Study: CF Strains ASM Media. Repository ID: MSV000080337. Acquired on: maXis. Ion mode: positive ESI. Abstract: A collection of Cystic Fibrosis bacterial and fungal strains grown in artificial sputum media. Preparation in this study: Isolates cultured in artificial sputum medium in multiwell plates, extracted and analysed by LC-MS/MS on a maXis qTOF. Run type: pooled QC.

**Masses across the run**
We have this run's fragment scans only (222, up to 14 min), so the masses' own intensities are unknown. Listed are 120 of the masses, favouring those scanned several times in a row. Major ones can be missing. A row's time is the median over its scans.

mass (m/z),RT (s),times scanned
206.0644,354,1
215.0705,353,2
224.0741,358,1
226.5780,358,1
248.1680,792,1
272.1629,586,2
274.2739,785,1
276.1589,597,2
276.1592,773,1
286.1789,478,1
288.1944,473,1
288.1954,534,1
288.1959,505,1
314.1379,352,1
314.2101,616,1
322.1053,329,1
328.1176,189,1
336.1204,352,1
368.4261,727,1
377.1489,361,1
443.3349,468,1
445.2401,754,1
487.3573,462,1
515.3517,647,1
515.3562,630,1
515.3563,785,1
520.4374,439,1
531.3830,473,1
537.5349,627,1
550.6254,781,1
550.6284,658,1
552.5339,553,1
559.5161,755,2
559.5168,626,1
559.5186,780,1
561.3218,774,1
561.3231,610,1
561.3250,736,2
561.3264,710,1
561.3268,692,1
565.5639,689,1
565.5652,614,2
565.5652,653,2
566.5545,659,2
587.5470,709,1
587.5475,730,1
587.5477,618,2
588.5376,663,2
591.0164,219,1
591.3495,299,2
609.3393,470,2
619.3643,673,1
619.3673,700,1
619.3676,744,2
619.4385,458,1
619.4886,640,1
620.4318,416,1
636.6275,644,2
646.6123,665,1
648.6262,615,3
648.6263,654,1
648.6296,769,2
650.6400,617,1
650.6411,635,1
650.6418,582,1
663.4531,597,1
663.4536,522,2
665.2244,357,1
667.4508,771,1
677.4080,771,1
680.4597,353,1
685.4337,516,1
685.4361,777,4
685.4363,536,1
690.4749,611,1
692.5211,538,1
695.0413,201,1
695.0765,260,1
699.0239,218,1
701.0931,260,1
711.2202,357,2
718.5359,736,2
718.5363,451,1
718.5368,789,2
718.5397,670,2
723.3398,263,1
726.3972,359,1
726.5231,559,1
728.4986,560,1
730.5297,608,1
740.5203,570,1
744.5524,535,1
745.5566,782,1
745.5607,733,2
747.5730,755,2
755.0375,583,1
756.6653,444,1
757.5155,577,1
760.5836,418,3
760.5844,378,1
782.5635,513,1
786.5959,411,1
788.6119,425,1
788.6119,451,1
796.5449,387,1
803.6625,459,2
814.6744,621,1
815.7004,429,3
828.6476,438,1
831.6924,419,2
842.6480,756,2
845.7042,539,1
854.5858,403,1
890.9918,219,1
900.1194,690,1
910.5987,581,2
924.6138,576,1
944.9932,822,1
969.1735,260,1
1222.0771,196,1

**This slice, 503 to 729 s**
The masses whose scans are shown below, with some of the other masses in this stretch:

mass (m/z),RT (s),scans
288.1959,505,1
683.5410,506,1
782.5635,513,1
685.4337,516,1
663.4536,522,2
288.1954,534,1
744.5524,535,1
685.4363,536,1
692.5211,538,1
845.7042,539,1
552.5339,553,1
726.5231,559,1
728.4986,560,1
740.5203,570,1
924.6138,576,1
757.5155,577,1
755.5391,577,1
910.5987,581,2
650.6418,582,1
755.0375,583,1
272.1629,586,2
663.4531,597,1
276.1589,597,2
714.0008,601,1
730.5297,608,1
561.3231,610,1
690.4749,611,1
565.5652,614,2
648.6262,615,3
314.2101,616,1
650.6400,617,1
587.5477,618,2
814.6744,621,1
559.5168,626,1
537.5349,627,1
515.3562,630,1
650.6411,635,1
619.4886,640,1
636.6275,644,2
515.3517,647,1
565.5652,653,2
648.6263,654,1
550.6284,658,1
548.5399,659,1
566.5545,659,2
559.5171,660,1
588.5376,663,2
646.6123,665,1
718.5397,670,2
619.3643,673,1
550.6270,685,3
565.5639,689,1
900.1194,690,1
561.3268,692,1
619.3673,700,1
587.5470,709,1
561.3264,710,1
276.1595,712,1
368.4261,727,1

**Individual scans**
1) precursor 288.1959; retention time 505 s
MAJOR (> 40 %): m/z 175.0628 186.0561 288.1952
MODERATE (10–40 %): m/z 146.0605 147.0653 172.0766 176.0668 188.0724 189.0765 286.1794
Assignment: Composition C18H26NO2+; not identified further. A better scan would help confirm this.

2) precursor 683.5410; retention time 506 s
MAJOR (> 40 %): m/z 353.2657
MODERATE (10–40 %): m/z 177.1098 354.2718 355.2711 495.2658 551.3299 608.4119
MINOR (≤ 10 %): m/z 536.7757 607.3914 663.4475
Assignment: Composition C38H76NaO8+; not identified further. A better scan would help confirm this.
Peaks: 353.2657 C19H38NaO4+

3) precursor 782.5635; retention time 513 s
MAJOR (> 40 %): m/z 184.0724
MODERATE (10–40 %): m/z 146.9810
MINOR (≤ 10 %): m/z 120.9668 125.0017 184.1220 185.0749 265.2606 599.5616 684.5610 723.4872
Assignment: Tentative composition C42H82NNaO8P+. Likely class: Glycerophospholipids.
Peaks: 146.9810 C2H5NaO4P+; 684.5610 C38H80NNaO5P+ (C4H2O3 lost)

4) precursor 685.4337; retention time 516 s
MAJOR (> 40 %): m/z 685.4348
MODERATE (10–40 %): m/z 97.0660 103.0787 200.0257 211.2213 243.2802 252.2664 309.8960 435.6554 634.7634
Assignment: Tentative composition C42H63NaO4P+. This ion alone may not settle the call.

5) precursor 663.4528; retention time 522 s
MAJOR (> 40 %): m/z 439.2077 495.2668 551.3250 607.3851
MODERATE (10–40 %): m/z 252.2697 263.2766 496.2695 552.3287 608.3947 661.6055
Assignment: Tentatively Tris(2,4-di-tert-butylphenyl)phosphate, CC(C)(C)c1ccc(OP(=O)(Oc2ccc(C(C)(C)C)cc2C(C)(C)C)Oc2ccc(C(C)(C)C)cc2C(C)(C)C)c(C(C)(C)C)c1 (C42H63O4P, [M+H]+). Much of the strong signal is not assigned to this ion.

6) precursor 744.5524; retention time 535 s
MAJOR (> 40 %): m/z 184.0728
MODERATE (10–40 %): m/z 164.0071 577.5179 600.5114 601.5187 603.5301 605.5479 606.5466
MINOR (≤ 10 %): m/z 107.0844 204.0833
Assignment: Tentative composition C41H79NO8P+. Likely class: Glycerophospholipids.
Peaks: 107.0844 C8H11+; 184.0728 C5H15NO4P+; 577.5179 C37H69O4+ (C4H10NO4P lost); 600.5114 C35H71NO4P+ (C6H8O4 lost); 601.5187 C39H69O4+; 605.5479 C39H73O4+ (C2H6NO4P lost); 606.5466 C38H72NO4+ (C3H7O4P lost)

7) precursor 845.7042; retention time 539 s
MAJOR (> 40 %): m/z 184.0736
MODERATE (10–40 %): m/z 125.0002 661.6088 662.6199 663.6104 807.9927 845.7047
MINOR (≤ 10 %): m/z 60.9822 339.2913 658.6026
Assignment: Tentatively the lipid PC O-40:2 (C48H94NO7P, [M+NH4]+). A better scan would help confirm this.
Peaks: 125.0002 C2H6O4P+; 184.0736 C5H15NO4P+; 845.7047 C48H98N2O7P+ precursor

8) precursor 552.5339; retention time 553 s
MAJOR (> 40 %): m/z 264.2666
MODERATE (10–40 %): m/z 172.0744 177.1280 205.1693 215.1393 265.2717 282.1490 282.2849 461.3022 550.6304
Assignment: Tentatively the lipid Cer 35:1;O2 (C35H69NO3, [M+H]+). Much of the strong signal is not assigned to this ion.

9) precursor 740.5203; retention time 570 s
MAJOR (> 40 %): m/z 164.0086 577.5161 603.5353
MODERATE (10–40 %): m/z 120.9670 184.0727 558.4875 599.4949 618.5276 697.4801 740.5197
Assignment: Tentative composition C39H76NNaO8P+. Likely class: Glycerophospholipids.
Peaks: 164.0086 C2H8NNaO4P+; 697.4801 C37H71NaO8P+ (C2H5N lost); 740.5197 C39H76NNaO8P+ precursor

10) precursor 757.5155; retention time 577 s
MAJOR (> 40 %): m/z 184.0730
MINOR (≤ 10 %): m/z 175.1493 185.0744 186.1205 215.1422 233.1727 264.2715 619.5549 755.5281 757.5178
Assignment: Tentatively the lipid LPS 34:5 (C40H70NO9P, [M+NH4]+).
Peaks: 184.0730 C5H15NO4P+; 215.1422 C15H19O+; 757.5178 C40H74N2O9P+ precursor

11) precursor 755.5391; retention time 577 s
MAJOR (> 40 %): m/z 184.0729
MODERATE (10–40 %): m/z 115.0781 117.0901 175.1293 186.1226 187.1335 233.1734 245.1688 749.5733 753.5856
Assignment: Formula: undetermined. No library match.

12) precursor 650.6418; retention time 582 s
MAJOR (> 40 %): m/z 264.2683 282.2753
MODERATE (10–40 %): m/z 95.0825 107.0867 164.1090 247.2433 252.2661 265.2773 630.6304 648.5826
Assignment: Likely formula C42H83NO3 ([M+H]+, ion C42H84NO3+). Much of the strong signal is not assigned to this ion.

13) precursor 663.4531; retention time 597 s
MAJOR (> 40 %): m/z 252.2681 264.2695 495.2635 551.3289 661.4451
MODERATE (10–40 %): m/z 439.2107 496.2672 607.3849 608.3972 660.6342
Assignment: Composition C42H64O4P+; not identified further. A better scan would help confirm this. Much of the strong signal is not assigned to this ion.

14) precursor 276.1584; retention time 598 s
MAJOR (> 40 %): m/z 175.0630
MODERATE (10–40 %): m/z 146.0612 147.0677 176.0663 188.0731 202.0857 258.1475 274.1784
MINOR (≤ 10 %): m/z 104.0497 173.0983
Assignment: Likely formula C16H21NO3 ([M+H]+, ion C16H22NO3+).
Candidates for C16H21NO3 [M+H]+, with the chance of each: 0.10 3-hydroxy-2-(7-hydroxyheptyl)-1H-quinolin-4-one, OCCCCCCCc1nc2ccccc2c(O)c1O (in silico); 0.04 CCCC(O)CCCc1nc2ccccc2c(O)c1O (in silico); 0.86 not listed
Peaks: 104.0497 C7H6N+ (C9H16O3 lost); 146.0612 C9H8NO+ (C7H14O2 lost); 202.0857 C12H12NO2+ (C4H10O lost); 258.1475 C16H20NO2+ (H2O lost)

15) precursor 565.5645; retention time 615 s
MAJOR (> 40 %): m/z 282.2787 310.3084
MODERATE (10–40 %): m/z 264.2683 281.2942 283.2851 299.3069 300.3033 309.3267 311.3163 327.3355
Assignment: Tentatively N-[2-(hexadecanoylamino)ethyl]octadecanamide, CCCCCCCCCCCCCCCCCC(=O)NCCNC(=O)CCCCCCCCCCCCCCC or a related isomer (C36H72N2O2, [M+H]+).
Peaks: 264.2683 C18H34N+; 281.2942 C18H37N2+; 282.2787 C18H36NO+; 299.3069 C18H39N2O+; 309.3267 C20H41N2+; 310.3084 C20H40NO+; 327.3355 C20H43N2O+

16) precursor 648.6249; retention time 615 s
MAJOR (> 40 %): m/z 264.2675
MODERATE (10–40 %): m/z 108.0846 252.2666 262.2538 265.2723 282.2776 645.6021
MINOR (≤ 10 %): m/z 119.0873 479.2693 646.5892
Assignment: Likely the lipid Cer 42:2;O2 (C42H81NO3, [M+H]+).
Peaks: 252.2666 C17H34N+; 262.2538 C18H32N+; 264.2675 C18H34N+; 282.2776 C18H36NO+

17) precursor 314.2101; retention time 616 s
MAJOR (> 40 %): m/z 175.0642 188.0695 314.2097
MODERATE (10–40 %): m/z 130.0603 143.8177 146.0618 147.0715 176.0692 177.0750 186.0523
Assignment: Likely formula C20H27NO2 ([M+H]+, ion C20H28NO2+).

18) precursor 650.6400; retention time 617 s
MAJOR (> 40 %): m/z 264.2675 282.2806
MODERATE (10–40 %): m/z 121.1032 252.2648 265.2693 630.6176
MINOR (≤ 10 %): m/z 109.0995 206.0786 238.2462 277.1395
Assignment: Tentatively the lipid Cer 42:1;O2 (C42H83NO3, [M+H]+).
Peaks: 264.2675 C18H34N+; 282.2806 C18H36NO+

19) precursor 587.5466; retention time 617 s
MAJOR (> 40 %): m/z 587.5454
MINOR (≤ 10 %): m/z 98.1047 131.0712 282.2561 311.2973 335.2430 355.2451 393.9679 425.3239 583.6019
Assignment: Elutes with scan 15, and the two masses fit one molecule, C36H72N2O2, as [M+H]+ there and [M+Na]+ here. So this ion is probably C36H72N2NaO2+.

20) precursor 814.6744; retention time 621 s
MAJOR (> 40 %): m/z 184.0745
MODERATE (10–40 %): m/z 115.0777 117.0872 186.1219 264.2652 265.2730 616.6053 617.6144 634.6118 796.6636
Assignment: Neutral losses: H2O to 796.6636, C6H12O6 to 634.6118. Formula: undetermined. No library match.

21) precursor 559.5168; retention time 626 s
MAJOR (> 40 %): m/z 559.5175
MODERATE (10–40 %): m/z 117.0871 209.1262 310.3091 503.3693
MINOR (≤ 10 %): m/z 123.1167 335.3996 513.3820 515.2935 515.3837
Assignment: Tentative composition C34H68N2NaO2+. This ion alone may not settle the call.

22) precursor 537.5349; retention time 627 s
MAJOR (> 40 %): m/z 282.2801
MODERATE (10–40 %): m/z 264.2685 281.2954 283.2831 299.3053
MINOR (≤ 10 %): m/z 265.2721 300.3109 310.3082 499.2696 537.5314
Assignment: Tentative composition C34H69N2O2+.
Candidates for C34H68N2O2 [M+H]+, with the chance of each: 0.33 N-[2-(hexadecanoylamino)ethyl]hexadecanamide, CCCCCCCCCCCCCCCC(=O)NCCNC(=O)CCCCCCCCCCCCCCC; 0.04 N-(2-aminoethyl)-N-hexadecanoylhexadecanamide, CCCCCCCCCCCCCCCC(=O)N(CCN)C(=O)CCCCCCCCCCCCCCC; 0.63 not listed
Peaks: 264.2685 C18H34N+; 281.2954 C18H37N2+; 282.2801 C18H36NO+; 299.3053 C18H39N2O+; 310.3082 C20H40NO+; 537.5314 C34H69N2O2+ precursor

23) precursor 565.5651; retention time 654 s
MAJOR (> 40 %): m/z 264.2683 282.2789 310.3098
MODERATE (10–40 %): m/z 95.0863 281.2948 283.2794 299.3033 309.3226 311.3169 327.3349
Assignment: Tentative composition C36H73N2O2+. A better scan would help confirm this.
Candidates for C36H72N2O2 [M+H]+, with the chance of each: 0.13 N-[2-(hexadecanoylamino)ethyl]octadecanamide, CCCCCCCCCCCCCCCCCC(=O)NCCNC(=O)CCCCCCCCCCCCCCC; 0.13 N-[4-(hexadecanoylamino)butyl]hexadecanamide, CCCCCCCCCCCCCCCC(=O)NCCCCNC(=O)CCCCCCCCCCCCCCC; 0.74 not listed
Peaks: 95.0863 C7H11+; 264.2683 C18H34N+; 281.2948 C18H37N2+; 282.2789 C18H36NO+; 299.3033 C18H39N2O+; 310.3098 C20H40NO+; 327.3349 C20H43N2O+

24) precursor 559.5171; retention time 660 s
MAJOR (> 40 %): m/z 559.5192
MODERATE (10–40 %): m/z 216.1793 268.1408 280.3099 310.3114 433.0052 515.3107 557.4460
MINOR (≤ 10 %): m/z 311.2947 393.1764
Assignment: Tentative composition C34H68N2NaO2+. This ion alone may not settle the call.

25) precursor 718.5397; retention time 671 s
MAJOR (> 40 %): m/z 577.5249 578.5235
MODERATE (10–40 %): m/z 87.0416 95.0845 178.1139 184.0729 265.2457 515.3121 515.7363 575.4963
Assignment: Composition C39H77NO8P+; not identified further.

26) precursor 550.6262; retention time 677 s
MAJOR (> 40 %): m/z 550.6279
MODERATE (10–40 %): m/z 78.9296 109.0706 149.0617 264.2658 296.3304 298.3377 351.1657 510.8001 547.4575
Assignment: Tentative composition C38H80N+. A better scan would help confirm this. Much of the strong signal is not assigned to this ion.

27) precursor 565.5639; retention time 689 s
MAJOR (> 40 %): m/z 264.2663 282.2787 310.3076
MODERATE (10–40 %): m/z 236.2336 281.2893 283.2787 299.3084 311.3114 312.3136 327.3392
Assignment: Tentative composition C36H73N2O2+. A better scan would help confirm this.

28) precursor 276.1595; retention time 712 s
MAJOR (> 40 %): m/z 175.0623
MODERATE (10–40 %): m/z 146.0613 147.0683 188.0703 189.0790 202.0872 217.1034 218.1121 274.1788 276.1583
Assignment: Likely formula C16H21NO3 ([M+H]+, ion C16H22NO3+).
Peaks: 146.0613 C9H8NO+ (C7H14O2 lost); 188.0703 C11H10NO2+ (C5H12O lost); 202.0872 C12H12NO2+ (C4H10O lost); 276.1583 C16H22NO3+ precursor

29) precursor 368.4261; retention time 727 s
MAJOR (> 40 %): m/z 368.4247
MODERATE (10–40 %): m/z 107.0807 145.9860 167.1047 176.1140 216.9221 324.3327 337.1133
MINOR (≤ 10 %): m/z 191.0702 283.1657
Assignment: Tentative composition C25H54N+. A better scan would help confirm this.

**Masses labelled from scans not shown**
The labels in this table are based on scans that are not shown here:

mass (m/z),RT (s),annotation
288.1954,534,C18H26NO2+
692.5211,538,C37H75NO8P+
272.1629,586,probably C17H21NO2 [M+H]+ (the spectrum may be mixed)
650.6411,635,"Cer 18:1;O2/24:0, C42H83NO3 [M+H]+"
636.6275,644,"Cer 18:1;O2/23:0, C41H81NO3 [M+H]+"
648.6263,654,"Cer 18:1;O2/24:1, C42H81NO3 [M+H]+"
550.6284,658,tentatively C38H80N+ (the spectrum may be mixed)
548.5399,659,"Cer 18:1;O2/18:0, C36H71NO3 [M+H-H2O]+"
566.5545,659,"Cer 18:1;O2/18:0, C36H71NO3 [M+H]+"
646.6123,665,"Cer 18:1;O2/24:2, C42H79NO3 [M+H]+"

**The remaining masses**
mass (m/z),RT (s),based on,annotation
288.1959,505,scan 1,probably C18H26NO2+
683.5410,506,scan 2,probably C38H76NaO8+
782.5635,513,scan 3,tentatively C42H82NNaO8P+
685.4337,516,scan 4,tentatively C42H63NaO4P+
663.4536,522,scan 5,"tentatively Tris(2,4-di-tert-butylphenyl)phosphate, C42H63O4P [M+H]+ (the spectrum may be mixed), usually a lab contaminant"
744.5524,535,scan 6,tentatively C41H79NO8P+
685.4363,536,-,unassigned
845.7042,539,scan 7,"tentatively PC O-40:2, C48H94NO7P [M+NH4]+"
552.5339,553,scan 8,"tentatively Cer 35:1;O2, C35H69NO3 [M+H]+ (the spectrum may be mixed)"
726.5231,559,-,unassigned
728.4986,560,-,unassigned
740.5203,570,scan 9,tentatively C39H76NNaO8P+
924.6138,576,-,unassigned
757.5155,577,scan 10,"tentatively LPS 34:5, C40H70NO9P [M+NH4]+"
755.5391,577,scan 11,unassigned
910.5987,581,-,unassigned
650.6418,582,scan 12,probably C42H83NO3 [M+H]+ (the spectrum may be mixed)
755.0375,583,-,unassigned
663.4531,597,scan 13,probably C42H64O4P+ (the spectrum may be mixed)
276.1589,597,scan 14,probably C16H21NO3 [M+H]+
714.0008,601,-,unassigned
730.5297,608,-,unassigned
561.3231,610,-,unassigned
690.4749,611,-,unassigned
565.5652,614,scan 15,"tentatively N-[2-(hexadecanoylamino)ethyl]octadecanamide or an isomer, C36H72N2O2 [M+H]+, usually a lab contaminant"
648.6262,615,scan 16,"likely Cer 42:2;O2, C42H81NO3 [M+H]+"
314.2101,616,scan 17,probably C20H27NO2 [M+H]+
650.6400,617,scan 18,"tentatively Cer 42:1;O2, C42H83NO3 [M+H]+"
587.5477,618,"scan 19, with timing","probably [M+Na]+ of the molecule that gives 565.5652 (tentatively N-[2-(hexadecanoylamino)ethyl]octadecanamide or an isomer), usually a lab contaminant"
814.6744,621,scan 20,unassigned
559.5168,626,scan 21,tentatively C34H68N2NaO2+
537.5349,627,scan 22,tentatively C34H69N2O2+
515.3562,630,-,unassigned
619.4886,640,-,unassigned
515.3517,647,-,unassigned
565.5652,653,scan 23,tentatively C36H73N2O2+
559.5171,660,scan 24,tentatively C34H68N2NaO2+
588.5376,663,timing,probably [M+Na]+ of the molecule that gives 566.5545 (Cer 18:1;O2/18:0)
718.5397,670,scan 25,probably C39H77NO8P+
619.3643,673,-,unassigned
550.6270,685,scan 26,tentatively C38H80N+ (the spectrum may be mixed)
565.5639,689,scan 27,tentatively C36H73N2O2+
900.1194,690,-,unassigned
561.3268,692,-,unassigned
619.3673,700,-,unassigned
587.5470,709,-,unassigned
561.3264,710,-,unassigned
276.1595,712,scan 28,probably C16H21NO3 [M+H]+
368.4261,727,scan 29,tentatively C25H54N+

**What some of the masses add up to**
- At 614 s, 2 masses probably come from one molecule, tentatively N-[2-(hexadecanoylamino)ethyl]octadecanamide or an isomer (C36H72N2O2), usually a lab contaminant: 565.5652 [M+H]+ and 587.5477 [M+Na]+.
- At 659 s, 2 masses probably come from one molecule, Cer 18:1;O2/18:0 (C36H71NO3): 566.5545 [M+H]+ and 588.5376 [M+Na]+.